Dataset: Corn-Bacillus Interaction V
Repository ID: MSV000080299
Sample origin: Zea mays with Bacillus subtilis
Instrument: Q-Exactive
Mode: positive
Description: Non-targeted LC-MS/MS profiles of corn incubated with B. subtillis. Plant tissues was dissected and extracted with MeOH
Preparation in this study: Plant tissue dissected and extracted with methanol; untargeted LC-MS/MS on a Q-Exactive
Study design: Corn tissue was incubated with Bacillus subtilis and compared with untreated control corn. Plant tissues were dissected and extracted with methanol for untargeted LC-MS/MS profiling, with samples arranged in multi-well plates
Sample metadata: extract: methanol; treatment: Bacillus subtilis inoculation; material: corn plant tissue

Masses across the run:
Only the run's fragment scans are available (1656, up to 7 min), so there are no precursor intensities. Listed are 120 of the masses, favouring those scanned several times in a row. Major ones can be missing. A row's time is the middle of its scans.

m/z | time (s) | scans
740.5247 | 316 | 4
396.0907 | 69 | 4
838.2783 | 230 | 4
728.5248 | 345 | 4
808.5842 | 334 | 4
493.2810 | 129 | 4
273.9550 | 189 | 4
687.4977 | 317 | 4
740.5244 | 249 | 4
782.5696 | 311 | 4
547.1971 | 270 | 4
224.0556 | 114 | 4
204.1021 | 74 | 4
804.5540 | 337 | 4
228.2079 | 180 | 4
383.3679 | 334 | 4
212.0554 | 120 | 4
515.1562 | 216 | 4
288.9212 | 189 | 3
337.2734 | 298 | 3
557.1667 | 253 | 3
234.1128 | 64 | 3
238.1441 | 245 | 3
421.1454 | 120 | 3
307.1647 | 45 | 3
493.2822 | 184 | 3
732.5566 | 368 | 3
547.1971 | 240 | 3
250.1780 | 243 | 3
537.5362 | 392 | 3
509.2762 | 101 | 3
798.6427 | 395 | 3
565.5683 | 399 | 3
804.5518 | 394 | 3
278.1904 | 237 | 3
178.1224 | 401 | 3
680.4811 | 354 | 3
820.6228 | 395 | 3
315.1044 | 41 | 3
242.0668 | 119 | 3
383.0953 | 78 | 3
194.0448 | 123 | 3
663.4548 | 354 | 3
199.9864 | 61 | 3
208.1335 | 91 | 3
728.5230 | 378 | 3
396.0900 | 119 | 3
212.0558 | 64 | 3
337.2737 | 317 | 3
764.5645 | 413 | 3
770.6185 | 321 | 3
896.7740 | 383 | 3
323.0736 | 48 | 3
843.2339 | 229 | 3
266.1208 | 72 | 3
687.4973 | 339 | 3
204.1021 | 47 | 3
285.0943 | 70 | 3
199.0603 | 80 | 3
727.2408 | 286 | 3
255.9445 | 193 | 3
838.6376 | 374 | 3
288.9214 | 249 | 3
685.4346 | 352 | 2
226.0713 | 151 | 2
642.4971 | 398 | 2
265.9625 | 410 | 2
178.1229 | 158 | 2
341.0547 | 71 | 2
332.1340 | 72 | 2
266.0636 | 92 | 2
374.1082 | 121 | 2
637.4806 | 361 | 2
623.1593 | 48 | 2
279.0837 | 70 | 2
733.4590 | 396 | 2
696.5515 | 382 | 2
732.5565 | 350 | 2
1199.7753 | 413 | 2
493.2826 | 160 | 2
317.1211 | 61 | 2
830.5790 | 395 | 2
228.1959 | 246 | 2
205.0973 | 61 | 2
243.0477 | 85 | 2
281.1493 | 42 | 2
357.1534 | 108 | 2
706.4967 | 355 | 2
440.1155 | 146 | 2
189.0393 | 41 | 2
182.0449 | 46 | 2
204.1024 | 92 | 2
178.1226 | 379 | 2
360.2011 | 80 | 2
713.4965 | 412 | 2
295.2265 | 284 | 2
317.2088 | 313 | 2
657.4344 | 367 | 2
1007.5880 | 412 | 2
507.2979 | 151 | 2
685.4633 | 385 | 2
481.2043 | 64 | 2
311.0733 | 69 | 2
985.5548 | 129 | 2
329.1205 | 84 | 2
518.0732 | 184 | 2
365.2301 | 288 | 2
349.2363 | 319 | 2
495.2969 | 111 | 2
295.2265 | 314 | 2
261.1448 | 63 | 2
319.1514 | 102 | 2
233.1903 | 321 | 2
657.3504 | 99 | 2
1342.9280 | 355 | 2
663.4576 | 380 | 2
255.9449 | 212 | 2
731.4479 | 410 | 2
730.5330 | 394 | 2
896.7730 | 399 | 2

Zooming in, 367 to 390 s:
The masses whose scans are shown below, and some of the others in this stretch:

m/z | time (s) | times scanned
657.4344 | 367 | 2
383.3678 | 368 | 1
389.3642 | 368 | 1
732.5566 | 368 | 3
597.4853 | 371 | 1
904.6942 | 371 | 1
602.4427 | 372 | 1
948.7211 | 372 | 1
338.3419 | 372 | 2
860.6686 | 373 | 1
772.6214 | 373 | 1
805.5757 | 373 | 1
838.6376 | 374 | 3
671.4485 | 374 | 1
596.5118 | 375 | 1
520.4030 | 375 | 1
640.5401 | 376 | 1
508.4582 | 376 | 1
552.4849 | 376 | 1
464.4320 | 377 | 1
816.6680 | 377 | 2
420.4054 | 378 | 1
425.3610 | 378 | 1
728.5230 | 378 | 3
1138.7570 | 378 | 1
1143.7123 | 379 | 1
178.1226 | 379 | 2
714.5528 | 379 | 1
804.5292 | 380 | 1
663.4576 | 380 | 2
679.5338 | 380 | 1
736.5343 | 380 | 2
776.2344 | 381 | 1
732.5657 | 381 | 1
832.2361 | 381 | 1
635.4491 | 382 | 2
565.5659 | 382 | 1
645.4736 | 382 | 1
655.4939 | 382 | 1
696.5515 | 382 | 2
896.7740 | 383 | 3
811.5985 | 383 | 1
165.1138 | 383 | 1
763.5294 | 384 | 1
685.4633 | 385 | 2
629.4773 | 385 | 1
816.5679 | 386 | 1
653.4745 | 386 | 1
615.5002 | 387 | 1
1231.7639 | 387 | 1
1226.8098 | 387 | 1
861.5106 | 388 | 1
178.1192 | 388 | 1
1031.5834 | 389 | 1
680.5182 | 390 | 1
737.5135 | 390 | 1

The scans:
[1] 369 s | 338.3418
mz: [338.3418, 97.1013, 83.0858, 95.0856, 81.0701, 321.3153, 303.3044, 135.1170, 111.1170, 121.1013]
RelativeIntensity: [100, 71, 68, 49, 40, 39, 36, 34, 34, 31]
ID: Likely formula C22H43NO ([M+H]+, ion C22H44NO+). Estimated probability 0.98.
Annotated peaks:
- m/z 81.0701 C6H9+
- m/z 83.0858 C6H11+
- m/z 95.0856 C7H11+
- m/z 97.1013 C7H13+
- m/z 111.1170 C8H15+
- m/z 121.1013 C9H13+
- m/z 135.1170 C10H15+
- m/z 303.3044 C22H39+
- m/z 321.3153 C22H41O+
- m/z 338.3418 C22H44NO+ precursor

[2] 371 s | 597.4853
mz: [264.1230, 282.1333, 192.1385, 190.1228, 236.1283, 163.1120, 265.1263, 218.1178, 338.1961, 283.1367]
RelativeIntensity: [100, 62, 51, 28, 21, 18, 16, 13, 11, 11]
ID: Fragments with one fitting formula: 163.1120 C11H15O+.

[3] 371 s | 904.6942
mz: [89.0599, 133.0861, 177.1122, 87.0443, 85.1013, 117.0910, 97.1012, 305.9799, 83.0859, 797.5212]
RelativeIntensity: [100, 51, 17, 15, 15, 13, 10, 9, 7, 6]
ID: Likely formula C46H94O15 ([M+NH4]+, ion C46H98NO15+). Estimated probability 0.87. Class: Organooxygen compounds.
Structure candidates for C46H94O15 [M+NH4]+, most likely first:
- 0.48 CCCCCCCCCCCCCCCCCCOCCOCCOCCOCCOCCOCCOCCOCCOCCOCCOCCOCCOCCOCCO
- 0.52 none of these
Annotated peaks:
- m/z 83.0859 C6H11+
- m/z 85.1013 C6H13+
- m/z 87.0443 C4H7O2+
- m/z 89.0599 C4H9O2+
- m/z 97.1012 C7H13+
- m/z 117.0910 C6H13O2+
- m/z 133.0861 C6H13O3+
- m/z 177.1122 C8H17O4+

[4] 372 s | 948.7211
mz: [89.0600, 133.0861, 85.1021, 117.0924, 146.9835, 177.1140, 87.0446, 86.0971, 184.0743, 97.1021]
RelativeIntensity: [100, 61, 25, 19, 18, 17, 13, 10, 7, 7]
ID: Fragments with one fitting formula: 133.0861 C6H13O3+, 89.0600 C4H9O2+, 87.0446 C4H7O2+, 86.0971 C5H12N+.

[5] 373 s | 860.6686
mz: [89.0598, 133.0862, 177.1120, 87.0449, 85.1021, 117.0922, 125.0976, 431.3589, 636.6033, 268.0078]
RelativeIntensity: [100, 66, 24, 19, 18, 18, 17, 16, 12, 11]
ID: Tentatively CCCCCCCCCCCCCCCCCCOCCOCCOCCOCCOCCOCCOCCOCCOCCOCCOCCOCCOCCO or a related isomer (C44H90O14, [M+NH4]+). Estimated probability 0.56. Class: Organooxygen compounds.
Annotated peaks:
- m/z 85.1021 C6H13+
- m/z 87.0449 C4H7O2+
- m/z 89.0598 C4H9O2+
- m/z 133.0862 C6H13O3+
- m/z 177.1120 C8H17O4+

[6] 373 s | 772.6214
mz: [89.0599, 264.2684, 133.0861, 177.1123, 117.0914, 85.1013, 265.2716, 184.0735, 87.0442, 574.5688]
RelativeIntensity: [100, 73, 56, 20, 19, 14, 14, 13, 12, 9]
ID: Fragments with one fitting formula: 133.0861 C6H13O3+, 117.0914 C6H13O2+, 89.0599 C4H9O2+, 87.0442 C4H7O2+, 85.1013 C6H13+.

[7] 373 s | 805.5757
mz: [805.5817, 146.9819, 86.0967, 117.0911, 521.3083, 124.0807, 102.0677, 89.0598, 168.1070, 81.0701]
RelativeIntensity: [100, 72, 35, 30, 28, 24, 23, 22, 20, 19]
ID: Fragments with one fitting formula: 117.0911 C6H13O2+, 89.0598 C4H9O2+, 86.0967 C5H12N+, 81.0701 C6H9+.

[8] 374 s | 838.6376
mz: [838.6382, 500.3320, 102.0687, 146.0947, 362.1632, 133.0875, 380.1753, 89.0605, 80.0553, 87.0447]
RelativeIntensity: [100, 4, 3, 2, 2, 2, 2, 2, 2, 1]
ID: Tentative composition C46H89NNaO10+. This ion alone may not settle the call.

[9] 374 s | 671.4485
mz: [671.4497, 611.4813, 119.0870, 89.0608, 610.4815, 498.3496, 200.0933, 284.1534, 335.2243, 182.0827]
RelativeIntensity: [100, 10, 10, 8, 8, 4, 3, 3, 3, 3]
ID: Unassigned.

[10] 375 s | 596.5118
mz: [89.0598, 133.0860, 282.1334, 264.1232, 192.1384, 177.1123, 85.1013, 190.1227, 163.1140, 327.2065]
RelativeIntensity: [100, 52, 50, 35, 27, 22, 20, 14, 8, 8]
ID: The ion is C32H70NO8+. Estimated probability 0.94. Class: Organooxygen compounds. A better scan would help confirm this.
Annotated peaks:
- m/z 85.1013 C6H13+
- m/z 190.1227 C12H16NO+
- m/z 192.1384 C12H18NO+

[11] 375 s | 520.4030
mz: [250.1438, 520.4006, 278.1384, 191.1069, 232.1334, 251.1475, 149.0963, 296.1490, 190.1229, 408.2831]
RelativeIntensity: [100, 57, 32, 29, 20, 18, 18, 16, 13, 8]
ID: Fragments with one fitting formula: 149.0963 C10H13O+. Candidate ion formulas, none certain: C28H58NO5S+, score 0.14.

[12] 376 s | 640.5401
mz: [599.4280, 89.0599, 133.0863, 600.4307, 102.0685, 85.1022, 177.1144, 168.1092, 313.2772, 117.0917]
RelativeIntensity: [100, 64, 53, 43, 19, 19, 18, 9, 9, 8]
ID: Fragments with one fitting formula: 133.0863 C6H13O3+, 117.0917 C6H13O2+, 89.0599 C4H9O2+.

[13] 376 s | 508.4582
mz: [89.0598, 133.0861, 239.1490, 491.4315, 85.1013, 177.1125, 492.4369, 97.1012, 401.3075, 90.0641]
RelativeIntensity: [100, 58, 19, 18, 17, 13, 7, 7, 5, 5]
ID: Tentatively 2-[2-[2-[2-(2-octadecoxyethoxy)ethoxy]ethoxy]ethoxy]ethanol, CCCCCCCCCCCCCCCCCCOCCOCCOCCOCCOCCO or a related isomer (C28H58O6, [M+NH4]+). Estimated probability 0.59. Class: Organooxygen compounds.
Annotated peaks:
- m/z 85.1013 C6H13+
- m/z 97.1012 C7H13+
- m/z 239.1490 C10H23O6+
- m/z 491.4315 C28H59O6+

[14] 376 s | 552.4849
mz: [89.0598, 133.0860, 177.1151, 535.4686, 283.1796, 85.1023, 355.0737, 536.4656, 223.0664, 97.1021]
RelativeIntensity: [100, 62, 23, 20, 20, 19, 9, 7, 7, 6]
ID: The ion is C30H66NO7+. A better scan would help confirm this. Estimated probability 0.96.
Annotated peaks:
- m/z 97.1021 C7H13+

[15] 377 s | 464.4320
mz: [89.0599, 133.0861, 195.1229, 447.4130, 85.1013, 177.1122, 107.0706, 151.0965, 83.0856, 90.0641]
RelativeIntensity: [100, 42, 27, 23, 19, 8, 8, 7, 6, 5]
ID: Tentatively 2-[2-[2-(2-octadecoxyethoxy)ethoxy]ethoxy]ethanol, CCCCCCCCCCCCCCCCCCOCCOCCOCCOCCO or a related isomer (C26H54O5, [M+NH4]+). Estimated probability 0.69. Class: Organooxygen compounds.
Annotated peaks:
- m/z 83.0856 C6H11+
- m/z 85.1013 C6H13+
- m/z 107.0706 C4H11O3+
- m/z 151.0965 C6H15O4+
- m/z 195.1229 C8H19O5+

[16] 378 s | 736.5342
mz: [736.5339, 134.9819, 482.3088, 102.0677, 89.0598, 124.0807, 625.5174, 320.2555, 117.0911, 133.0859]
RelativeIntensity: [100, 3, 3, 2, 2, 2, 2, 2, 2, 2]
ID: The ion is C40H75NNaO9+. Estimated probability 0.91. Class: Sphingolipids.
Annotated peaks:
- m/z 117.0911 C6H13O2+
- m/z 320.2555 C18H35NNaO2+
- m/z 482.3088 C24H45NNaO7+
- m/z 625.5174 C39H70NaO4+
- m/z 736.5339 C40H75NNaO9+ precursor

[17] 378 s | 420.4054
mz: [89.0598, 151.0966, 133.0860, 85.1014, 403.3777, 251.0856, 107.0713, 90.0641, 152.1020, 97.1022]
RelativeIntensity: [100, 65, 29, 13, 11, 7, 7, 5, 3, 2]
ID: Tentatively 2-[2-(2-octadecoxyethoxy)ethoxy]ethanol, CCCCCCCCCCCCCCCCCCOCCOCCOCCO or a related isomer (C24H50O4, [M+NH4]+). Estimated probability 0.66. Class: Organooxygen compounds.
Annotated peaks:
- m/z 85.1014 C6H13+
- m/z 107.0713 C4H11O3+
- m/z 151.0966 C6H15O4+
- m/z 403.3777 C24H51O4+

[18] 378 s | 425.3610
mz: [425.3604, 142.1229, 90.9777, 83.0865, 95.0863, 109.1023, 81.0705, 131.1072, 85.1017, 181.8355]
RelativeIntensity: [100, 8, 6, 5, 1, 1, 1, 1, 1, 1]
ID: Elutes with scan 17, and together they fit one molecule, C24H50O4, as [M+NH4]+ there and [M+Na]+ here. That would make the ion C24H50NaO4+.

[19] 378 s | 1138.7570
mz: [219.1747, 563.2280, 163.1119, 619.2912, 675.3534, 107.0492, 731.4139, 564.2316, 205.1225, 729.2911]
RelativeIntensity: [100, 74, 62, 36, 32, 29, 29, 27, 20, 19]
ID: Tentative composition C69H104NO12+. Estimated probability 0.55.
Structure candidates for C69H100O12 [M+NH4]+, most likely first:
- 0.11 CC(C)(C)c1cc(CCC(=O)OC(OC(=O)CCc2cc(C(C)(C)C)c(O)c(C(C)(C)C)c2)(OC(=O)CCc2cc(C(C)(C)C)c(O)c(C(C)(C)C)c2)OC(=O)CCc2cc(C(C)(C)C)c(O)c(C(C)(C)C)c2)cc(C(C)(C)C)c1O
- 0.09 CC(C)(C)c1cc(CCC(=O)OCC(COC(=O)CCc2cc(C(C)(C)C)c(O)c(C(C)(C)C)c2)(COC(=O)CCc2cc(C(C)(C)C)c(O)c(C(C)(C)C)c2)COC(=O)CCc2cc(C(C)(C)C)c(O)c(C(C)(C)C)c2)ccc1O
- 0.80 none of these
Annotated peaks:
- m/z 107.0492 C7H7O+
- m/z 163.1119 C11H15O+
- m/z 205.1225 C13H17O2+
- m/z 219.1747 C15H23O+
- m/z 675.3534 C40H51O9+
- m/z 729.2911 C41H45O12+
- m/z 731.4139 C44H59O9+

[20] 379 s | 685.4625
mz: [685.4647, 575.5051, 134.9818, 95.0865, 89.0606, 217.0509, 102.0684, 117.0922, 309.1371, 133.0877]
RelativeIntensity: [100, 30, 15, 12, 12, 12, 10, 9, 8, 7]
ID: No annotation.

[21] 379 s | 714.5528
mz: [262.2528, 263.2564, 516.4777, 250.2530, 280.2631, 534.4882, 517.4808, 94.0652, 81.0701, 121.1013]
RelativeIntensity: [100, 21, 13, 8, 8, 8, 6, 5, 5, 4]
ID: A weak lead: HexCer 34:2;O3, C40H75NO9, [M+H]+. Estimated probability 0.52.
Annotated peaks:
- m/z 81.0701 C6H9+
- m/z 94.0652 C6H8N+
- m/z 121.1013 C9H13+
- m/z 250.2530 C17H32N+
- m/z 262.2528 C18H32N+
- m/z 280.2631 C18H34NO+
- m/z 516.4777 C34H62NO2+
- m/z 534.4882 C34H64NO3+

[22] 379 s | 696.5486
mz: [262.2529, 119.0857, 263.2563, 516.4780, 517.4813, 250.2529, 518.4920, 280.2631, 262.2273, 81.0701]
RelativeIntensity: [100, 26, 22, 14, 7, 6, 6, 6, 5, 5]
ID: Fragments with one fitting formula: 119.0857 C9H11+, 81.0701 C6H9+.

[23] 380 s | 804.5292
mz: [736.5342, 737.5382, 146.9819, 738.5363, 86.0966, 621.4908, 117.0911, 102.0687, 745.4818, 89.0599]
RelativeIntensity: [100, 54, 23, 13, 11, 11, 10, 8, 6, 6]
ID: Fragments with one fitting formula: 117.0911 C6H13O2+, 89.0599 C4H9O2+, 86.0966 C5H12N+.

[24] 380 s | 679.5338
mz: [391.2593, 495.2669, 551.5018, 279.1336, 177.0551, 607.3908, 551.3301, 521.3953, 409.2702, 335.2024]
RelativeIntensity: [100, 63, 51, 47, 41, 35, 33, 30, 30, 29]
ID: Unassigned.

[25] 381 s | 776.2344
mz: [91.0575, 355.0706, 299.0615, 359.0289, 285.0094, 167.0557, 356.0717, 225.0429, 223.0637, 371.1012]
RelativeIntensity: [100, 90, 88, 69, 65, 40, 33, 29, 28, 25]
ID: Likely siloxane background ion. Estimated probability 0.95.

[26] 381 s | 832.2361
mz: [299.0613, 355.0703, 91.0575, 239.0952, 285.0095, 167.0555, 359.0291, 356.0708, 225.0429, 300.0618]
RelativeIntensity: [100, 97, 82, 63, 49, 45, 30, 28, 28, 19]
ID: Likely siloxane background ion. Estimated probability 0.95.

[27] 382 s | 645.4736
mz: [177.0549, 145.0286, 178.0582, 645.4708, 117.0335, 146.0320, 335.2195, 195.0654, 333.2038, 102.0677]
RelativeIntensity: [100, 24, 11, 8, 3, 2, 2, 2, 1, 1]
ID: Tentative composition C39H65O7+. Estimated probability 0.87.
Annotated peaks:
- m/z 145.0286 C9H5O2+
- m/z 177.0549 C10H9O3+
- m/z 645.4708 C39H65O7+ precursor

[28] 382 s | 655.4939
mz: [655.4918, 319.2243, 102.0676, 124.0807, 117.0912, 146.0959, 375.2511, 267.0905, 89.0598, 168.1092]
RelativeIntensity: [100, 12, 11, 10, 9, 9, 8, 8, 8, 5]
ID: Tentative composition C39H68NaO6+.

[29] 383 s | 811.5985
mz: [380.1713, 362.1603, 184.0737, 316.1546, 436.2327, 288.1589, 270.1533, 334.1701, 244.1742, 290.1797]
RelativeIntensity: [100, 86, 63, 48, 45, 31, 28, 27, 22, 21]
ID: No annotation.

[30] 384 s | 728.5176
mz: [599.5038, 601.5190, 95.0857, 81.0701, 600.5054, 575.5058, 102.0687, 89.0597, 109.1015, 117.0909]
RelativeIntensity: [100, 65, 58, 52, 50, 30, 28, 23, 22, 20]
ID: Tentative composition C36H74NO13+. This spectrum alone may not be enough to confirm it.

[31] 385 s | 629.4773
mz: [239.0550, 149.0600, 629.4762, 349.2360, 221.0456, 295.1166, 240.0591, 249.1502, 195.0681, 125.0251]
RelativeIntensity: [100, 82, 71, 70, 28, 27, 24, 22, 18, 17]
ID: The ion is C37H66NaO6+. A better scan would help confirm this.

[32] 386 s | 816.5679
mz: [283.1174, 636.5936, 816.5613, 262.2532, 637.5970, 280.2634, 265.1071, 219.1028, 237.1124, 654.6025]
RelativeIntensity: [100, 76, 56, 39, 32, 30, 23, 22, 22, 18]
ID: No annotation.

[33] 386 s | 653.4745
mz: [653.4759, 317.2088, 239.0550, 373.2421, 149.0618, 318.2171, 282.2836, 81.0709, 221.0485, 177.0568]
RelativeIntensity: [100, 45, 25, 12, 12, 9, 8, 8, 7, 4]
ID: Tentative composition C39H66NaO6+.
Annotated peaks:
- m/z 81.0709 C6H9+
- m/z 239.0550 C11H11O6+
- m/z 317.2088 C18H30NaO3+
- m/z 653.4759 C39H66NaO6+ precursor

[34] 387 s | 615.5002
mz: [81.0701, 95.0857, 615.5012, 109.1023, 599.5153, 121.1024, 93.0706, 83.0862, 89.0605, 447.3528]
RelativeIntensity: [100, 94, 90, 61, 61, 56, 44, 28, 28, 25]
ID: Tentative composition C39H67O5+.

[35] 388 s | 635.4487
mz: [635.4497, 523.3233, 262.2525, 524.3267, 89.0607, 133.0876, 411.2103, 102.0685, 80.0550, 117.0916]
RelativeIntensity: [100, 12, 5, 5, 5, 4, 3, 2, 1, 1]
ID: Likely formula C35H64O8 ([M+Na]+, ion C35H64NaO8+). A better scan would help confirm this. Estimated probability 0.72.
Annotated peaks:
- m/z 117.0916 C6H13O2+
- m/z 523.3233 C27H48NaO8+
- m/z 635.4497 C35H64NaO8+ precursor

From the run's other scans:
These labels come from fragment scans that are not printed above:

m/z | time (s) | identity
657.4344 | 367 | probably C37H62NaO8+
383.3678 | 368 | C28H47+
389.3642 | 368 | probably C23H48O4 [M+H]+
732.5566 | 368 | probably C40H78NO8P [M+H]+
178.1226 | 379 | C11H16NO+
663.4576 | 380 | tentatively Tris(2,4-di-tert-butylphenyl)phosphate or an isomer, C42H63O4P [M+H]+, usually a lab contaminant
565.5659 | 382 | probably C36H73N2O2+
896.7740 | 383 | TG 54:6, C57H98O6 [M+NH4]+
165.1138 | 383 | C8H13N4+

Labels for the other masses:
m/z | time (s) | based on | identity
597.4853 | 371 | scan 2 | not assigned
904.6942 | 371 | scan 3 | probably C46H94O15 [M+NH4]+
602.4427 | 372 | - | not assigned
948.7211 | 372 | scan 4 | not assigned
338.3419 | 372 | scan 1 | probably C22H43NO [M+H]+
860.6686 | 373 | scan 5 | tentatively CCCCCCCCCCCCCCCCCCOCCOCCOCCOCCOCCOCCOCCOCCOCCOCCOCCOCCOCCO or an isomer, C44H90O14 [M+NH4]+, usually a lab contaminant
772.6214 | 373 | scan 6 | not assigned
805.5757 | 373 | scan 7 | not assigned
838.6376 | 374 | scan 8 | tentatively C46H89NNaO10+
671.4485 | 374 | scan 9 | not assigned
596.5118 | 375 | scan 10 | probably C32H70NO8+, in a PEG-type series, so probably a contaminant
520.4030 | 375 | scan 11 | not assigned
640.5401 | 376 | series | likely a PEG-type polymer or detergent, one of a series 44.026 Da apart in neutral mass
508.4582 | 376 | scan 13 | tentatively 2-[2-[2-[2-(2-octadecoxyethoxy)ethoxy]ethoxy]ethoxy]ethanol or an isomer, C28H58O6 [M+NH4]+, usually a lab contaminant
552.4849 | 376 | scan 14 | probably C30H66NO7+, in a PEG-type series, so probably a contaminant
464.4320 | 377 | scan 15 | tentatively 2-[2-[2-(2-octadecoxyethoxy)ethoxy]ethoxy]ethanol or an isomer, C26H54O5 [M+NH4]+, usually a lab contaminant
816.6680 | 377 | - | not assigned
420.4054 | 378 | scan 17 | tentatively 2-[2-(2-octadecoxyethoxy)ethoxy]ethanol or an isomer, C24H50O4 [M+NH4]+, usually a lab contaminant
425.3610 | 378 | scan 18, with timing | probably [M+Na]+ of the molecule that gives 420.4054 (tentatively 2-[2-(2-octadecoxyethoxy)ethoxy]ethanol or an isomer), usually a lab contaminant
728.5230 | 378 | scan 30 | tentatively C36H74NO13+
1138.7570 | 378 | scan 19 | tentatively C69H104NO12+
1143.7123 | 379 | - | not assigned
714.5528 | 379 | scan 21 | tentatively HexCer 34:2;O3, C40H75NO9 [M+H]+
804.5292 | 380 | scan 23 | not assigned
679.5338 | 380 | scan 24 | not assigned
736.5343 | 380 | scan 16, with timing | probably [M+Na]+ of the molecule that gives 714.5528 (tentatively HexCer 34:2;O3)
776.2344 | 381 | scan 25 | probably a siloxane background ion
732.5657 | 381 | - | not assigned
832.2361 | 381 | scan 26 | probably a siloxane background ion
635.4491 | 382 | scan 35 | probably C35H64O8 [M+Na]+
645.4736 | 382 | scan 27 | tentatively C39H65O7+
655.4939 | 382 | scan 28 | tentatively C39H68NaO6+
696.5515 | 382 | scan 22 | not assigned
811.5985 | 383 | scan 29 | not assigned
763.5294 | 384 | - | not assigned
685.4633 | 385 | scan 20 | not assigned
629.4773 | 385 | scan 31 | probably C37H66NaO6+
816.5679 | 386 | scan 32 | not assigned
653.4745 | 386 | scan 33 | tentatively C39H66NaO6+
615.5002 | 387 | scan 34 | tentatively C39H67O5+
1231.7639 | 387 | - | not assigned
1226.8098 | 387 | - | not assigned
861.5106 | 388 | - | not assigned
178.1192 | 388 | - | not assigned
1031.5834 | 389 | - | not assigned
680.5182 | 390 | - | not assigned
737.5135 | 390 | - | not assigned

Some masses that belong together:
- At 378 s, 2 masses probably come from one molecule, tentatively 2-[2-(2-octadecoxyethoxy)ethoxy]ethanol or an isomer (C24H50O4), usually a lab contaminant: 420.4054 [M+NH4]+ and 425.3610 [M+Na]+.
- At 379 s, 2 masses probably come from one molecule, tentatively HexCer 34:2;O3 (C40H75NO9): 714.5528 [M+H]+ and 736.5343 [M+Na]+.